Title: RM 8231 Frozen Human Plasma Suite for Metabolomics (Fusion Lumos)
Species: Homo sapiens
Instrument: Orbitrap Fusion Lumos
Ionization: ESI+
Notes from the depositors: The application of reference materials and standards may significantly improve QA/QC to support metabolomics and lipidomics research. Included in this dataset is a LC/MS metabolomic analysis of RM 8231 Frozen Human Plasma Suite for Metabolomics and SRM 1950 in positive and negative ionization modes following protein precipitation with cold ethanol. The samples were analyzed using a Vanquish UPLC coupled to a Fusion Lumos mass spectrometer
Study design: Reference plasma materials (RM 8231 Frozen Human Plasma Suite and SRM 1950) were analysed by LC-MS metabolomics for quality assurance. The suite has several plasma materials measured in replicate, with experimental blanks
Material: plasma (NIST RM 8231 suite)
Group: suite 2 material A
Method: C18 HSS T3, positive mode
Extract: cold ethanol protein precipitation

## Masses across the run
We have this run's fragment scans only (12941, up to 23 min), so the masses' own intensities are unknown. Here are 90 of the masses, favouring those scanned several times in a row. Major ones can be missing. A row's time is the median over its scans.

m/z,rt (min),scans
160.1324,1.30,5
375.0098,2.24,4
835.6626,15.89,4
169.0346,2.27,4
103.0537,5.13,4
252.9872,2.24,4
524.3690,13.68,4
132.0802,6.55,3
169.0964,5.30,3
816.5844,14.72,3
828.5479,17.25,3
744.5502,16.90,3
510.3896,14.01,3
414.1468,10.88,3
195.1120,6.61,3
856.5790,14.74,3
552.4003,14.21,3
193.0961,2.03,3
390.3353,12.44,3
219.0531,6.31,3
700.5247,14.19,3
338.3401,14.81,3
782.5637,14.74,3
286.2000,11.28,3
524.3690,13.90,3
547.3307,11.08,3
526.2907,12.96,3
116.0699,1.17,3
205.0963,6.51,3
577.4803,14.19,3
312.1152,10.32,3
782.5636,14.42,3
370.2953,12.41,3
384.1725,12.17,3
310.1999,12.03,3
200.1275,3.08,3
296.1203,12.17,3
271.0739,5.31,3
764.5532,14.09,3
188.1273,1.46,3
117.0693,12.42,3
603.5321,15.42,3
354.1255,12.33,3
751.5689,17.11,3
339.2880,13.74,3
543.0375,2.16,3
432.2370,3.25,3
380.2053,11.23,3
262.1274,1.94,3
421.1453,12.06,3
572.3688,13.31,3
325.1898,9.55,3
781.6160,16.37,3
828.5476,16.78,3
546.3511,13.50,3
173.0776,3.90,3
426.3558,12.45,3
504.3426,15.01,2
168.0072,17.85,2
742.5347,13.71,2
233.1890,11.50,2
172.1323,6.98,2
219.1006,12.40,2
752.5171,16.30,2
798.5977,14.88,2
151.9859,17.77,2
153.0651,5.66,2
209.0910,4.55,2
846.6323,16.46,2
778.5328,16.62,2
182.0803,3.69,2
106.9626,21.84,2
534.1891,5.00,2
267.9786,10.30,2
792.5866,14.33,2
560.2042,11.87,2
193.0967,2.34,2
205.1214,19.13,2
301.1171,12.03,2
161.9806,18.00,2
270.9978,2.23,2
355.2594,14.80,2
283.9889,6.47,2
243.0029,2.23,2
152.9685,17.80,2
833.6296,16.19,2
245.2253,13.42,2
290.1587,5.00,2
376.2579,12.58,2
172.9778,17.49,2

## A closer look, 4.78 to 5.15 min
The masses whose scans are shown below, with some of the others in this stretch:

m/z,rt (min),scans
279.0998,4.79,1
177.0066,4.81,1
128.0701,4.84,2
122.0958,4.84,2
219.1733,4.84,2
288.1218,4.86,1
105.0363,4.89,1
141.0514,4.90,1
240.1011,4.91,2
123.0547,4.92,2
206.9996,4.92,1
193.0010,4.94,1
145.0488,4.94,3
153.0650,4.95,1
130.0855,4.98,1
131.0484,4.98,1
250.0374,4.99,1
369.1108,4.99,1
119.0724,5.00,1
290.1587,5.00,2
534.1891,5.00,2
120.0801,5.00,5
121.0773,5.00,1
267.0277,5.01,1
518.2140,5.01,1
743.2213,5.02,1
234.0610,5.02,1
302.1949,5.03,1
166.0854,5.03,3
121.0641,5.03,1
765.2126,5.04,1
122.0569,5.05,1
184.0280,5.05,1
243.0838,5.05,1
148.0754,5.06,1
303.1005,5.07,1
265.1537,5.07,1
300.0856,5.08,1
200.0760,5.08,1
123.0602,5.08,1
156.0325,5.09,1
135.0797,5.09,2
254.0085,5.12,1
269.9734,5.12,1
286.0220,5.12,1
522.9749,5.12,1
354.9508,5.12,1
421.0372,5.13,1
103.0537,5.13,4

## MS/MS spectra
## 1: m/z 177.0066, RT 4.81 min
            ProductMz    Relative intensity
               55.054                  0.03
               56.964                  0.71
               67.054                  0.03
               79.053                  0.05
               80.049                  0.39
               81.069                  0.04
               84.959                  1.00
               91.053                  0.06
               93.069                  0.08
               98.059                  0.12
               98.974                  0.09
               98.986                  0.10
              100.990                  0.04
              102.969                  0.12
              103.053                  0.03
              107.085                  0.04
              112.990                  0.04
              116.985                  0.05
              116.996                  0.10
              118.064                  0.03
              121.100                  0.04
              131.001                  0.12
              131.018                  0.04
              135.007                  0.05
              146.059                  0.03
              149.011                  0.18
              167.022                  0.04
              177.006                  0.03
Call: Probably not a sample metabolite as such: calcium adduct ion, CaC4H9O5+.

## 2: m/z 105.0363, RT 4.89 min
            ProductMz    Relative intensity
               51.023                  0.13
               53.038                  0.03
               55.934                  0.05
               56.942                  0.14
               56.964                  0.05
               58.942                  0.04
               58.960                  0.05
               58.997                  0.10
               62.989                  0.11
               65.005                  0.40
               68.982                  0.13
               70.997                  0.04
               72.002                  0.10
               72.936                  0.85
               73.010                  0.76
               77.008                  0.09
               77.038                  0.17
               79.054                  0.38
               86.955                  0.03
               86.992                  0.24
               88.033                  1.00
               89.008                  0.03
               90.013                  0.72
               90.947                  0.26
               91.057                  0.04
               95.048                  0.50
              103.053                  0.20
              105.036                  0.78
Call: Precursor loses CH4O to 73.010, C3H6 to 62.989.

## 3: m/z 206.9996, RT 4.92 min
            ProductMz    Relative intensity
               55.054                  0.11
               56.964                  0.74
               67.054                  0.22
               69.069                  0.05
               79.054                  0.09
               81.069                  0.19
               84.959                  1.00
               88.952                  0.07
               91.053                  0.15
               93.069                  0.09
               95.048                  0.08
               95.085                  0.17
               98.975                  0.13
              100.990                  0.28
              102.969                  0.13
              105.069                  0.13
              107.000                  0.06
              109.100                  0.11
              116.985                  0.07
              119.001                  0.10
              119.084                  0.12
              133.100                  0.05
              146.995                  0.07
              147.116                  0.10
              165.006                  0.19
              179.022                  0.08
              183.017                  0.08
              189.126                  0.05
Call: Not annotated.

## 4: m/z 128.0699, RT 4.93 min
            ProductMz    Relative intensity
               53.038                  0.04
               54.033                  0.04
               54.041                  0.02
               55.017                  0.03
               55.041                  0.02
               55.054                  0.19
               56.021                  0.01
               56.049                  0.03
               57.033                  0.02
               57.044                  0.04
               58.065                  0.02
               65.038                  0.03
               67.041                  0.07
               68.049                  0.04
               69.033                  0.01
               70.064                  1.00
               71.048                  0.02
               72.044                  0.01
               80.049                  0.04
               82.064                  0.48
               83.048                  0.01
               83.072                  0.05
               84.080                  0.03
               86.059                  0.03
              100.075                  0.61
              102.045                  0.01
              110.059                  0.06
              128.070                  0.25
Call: Composition C6H10NO2+; not identified further.

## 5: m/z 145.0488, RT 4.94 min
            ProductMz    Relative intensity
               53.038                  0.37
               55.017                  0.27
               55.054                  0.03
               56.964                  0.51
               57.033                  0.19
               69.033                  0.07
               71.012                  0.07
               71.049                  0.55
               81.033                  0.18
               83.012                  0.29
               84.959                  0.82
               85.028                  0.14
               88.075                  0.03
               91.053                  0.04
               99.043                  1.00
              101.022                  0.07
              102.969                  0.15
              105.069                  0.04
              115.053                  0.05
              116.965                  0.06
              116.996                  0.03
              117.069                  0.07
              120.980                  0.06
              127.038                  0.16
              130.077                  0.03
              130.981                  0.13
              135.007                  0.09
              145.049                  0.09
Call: Composition C6H9O4+; not identified further.

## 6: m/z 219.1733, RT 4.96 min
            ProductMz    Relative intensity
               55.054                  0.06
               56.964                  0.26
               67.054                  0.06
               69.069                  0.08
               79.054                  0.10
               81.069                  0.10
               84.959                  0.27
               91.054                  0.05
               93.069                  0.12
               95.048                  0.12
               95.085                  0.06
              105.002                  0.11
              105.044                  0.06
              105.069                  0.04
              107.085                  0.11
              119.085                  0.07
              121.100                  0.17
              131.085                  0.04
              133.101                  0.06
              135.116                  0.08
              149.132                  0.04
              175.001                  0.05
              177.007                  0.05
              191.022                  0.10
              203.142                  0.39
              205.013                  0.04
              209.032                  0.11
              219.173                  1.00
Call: Composition C15H23O+; not identified further.
Possible structures for C15H24O2 [M+H-H2O]+ (probability): 3,5-Di-tert-butyl-4-hydroxybenzyl alcohol, CC(C)(C)c1cc(CO)cc(C(C)(C)C)c1O 28% | other 72%

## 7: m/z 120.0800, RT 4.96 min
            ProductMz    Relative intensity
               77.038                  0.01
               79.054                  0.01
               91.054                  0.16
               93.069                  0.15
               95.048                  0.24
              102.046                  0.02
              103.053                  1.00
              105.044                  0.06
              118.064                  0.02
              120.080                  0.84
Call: Composition C8H10N+; not identified further. Possibly formed in the source.

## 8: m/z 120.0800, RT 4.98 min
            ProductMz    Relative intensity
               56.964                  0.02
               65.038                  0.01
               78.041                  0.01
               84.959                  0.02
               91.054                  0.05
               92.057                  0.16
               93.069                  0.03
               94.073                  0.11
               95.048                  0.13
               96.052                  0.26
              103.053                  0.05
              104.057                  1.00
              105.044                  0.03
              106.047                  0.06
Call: Composition C8H10N+; not identified further. A better scan would help confirm this. Much of the strong signal is not assigned to this ion.

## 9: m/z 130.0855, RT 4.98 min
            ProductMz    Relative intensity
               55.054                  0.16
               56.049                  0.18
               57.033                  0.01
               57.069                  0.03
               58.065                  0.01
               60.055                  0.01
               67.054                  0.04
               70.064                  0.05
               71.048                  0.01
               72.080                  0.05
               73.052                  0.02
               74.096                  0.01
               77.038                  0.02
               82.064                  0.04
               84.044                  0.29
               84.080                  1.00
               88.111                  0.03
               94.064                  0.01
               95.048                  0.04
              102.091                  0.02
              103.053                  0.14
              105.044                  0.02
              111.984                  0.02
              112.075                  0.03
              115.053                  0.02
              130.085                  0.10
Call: Composition C6H12NO2+; not identified further.

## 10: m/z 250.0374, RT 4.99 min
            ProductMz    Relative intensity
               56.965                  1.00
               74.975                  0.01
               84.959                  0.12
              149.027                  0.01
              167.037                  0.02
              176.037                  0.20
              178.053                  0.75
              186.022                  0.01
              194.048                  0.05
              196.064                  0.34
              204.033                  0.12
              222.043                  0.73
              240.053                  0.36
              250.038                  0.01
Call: Probably not a sample metabolite as such: calcium adduct ion, CaC10H12NO4+.

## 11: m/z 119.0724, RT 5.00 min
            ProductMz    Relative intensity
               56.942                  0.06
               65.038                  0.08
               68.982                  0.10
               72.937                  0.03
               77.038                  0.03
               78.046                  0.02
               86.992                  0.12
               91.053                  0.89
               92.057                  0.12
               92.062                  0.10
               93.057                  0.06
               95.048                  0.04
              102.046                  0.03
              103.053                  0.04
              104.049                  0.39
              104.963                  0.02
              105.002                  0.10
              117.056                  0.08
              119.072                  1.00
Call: Precursor loses HCN to 92.062. Low-mass fragments fit 104.049 C7H6N+, 91.053 C7H7+, 65.038 C5H5+. Possible markers: 91.053 (benzyl or tropylium).

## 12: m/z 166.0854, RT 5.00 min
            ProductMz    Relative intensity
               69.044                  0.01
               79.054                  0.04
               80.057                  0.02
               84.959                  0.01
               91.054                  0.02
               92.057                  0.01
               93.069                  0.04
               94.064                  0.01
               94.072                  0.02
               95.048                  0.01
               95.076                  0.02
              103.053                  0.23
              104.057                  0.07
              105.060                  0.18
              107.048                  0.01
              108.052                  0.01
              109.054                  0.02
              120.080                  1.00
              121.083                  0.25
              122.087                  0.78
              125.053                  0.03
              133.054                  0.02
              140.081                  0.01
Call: Phenylalanine, NC(Cc1ccccc1)C(=O)O; C9H11NO2, [M+H]+. No standard was run.
Possible structures for C9H11NO2 [M+H]+ (probability): Phenylalanine, NC(Cc1ccccc1)C(=O)O 90% | other 10%

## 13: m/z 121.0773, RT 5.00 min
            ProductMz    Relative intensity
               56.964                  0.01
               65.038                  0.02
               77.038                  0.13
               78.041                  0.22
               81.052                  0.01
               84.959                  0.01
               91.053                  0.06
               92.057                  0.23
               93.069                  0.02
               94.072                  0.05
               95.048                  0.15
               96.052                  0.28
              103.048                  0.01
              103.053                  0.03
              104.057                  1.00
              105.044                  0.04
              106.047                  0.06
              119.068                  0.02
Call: Low-mass fragments fit 77.038 C6H5+.

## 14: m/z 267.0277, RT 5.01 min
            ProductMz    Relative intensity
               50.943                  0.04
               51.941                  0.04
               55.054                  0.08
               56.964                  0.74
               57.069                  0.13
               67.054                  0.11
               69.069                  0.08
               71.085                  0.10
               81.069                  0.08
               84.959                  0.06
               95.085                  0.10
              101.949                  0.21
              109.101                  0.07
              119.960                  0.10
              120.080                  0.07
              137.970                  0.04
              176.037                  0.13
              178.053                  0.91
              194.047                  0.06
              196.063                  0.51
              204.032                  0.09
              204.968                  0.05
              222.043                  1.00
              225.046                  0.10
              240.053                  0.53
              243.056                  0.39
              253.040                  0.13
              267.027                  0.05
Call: Probably not a sample metabolite as such: calcium adduct ion, CaC9H11N2O5+.

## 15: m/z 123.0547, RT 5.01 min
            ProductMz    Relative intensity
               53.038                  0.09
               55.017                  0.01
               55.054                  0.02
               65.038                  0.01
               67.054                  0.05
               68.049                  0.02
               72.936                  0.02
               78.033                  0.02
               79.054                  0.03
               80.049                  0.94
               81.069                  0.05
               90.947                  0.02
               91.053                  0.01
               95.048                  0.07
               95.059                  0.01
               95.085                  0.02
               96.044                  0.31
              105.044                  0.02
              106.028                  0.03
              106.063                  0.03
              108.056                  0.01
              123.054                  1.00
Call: Putatively Nicotinamide (C6H6N2O, [M+H]+): NC(=O)c1cccnc1 The isomer Isonicotinamide (NC(=O)c1ccncc1) fits about as well.

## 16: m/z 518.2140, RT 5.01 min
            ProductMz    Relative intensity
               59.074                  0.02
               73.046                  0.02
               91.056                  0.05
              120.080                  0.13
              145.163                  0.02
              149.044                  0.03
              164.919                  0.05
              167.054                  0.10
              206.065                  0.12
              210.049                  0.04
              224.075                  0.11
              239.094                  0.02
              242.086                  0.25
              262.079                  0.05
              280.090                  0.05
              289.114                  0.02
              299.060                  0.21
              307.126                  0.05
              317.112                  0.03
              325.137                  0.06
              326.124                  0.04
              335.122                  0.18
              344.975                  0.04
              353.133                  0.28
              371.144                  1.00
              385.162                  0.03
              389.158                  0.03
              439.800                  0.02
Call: Likely siloxane background ion. A better scan would help confirm this.

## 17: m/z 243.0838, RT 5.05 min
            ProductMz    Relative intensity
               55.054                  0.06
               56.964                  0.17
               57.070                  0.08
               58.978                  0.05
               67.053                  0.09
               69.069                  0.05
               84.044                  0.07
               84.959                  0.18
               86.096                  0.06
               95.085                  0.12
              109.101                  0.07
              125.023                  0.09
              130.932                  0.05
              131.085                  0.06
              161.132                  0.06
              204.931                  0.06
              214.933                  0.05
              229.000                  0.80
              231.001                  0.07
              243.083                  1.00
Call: Low-mass fragments fit 125.023 C6H5O3+, 95.085 C7H11+, 84.044 C4H6NO+, 67.053 C5H7+, 57.070 C4H9+.

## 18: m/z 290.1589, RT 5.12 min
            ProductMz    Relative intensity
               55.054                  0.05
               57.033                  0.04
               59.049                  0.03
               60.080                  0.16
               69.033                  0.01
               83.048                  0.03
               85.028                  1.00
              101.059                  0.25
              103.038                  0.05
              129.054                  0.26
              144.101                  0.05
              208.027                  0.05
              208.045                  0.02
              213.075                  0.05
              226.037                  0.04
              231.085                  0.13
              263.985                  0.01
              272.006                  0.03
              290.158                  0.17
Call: Tentatively the lipid CAR 6:1;O2 (C13H23NO6, [M+H]+).

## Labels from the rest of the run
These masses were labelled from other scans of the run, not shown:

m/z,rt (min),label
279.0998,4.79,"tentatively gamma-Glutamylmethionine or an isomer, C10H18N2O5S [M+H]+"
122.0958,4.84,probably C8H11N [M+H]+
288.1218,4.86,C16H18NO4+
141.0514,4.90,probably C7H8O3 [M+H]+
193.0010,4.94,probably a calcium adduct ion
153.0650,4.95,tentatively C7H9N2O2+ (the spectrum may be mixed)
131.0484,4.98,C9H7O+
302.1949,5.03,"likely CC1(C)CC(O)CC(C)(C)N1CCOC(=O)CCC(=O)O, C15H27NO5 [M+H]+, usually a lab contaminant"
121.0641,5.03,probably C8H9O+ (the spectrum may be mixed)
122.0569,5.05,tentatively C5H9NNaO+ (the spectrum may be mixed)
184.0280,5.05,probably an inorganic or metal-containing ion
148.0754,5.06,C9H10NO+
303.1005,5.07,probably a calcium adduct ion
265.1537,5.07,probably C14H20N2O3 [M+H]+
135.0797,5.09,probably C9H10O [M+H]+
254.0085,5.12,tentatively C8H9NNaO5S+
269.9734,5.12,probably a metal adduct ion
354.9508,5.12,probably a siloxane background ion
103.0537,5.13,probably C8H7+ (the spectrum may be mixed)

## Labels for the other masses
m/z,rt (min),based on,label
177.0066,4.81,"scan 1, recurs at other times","probably a calcium adduct ion (perhaps background, or a peak's tail)"
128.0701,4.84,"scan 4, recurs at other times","C6H10NO2+ (perhaps background, or a peak's tail)"
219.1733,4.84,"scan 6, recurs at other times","C15H23O+ (perhaps background, or a peak's tail)"
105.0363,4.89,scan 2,unlabelled
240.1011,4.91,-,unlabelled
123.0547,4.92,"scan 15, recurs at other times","putatively Nicotinamide or an isomer, C6H6N2O [M+H]+ (perhaps background, or a peak's tail)"
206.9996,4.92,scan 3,unlabelled
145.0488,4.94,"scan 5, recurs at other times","C6H9O4+ (perhaps background, or a peak's tail)"
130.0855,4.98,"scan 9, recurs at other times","C6H12NO2+ (perhaps background, or a peak's tail)"
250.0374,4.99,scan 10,probably a calcium adduct ion
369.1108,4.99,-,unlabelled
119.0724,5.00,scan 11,unlabelled
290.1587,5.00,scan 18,"tentatively CAR 6:1;O2, C13H23NO6 [M+H]+"
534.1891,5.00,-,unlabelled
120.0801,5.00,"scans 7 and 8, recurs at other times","C8H10N+ (perhaps background, or a peak's tail)"
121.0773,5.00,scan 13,unlabelled
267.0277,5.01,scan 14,probably a calcium adduct ion
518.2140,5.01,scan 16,probably a siloxane background ion
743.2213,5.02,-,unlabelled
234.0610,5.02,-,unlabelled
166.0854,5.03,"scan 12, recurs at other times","Phenylalanine, C9H11NO2 [M+H]+ (perhaps background, or a peak's tail)"
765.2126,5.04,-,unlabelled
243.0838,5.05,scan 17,unlabelled
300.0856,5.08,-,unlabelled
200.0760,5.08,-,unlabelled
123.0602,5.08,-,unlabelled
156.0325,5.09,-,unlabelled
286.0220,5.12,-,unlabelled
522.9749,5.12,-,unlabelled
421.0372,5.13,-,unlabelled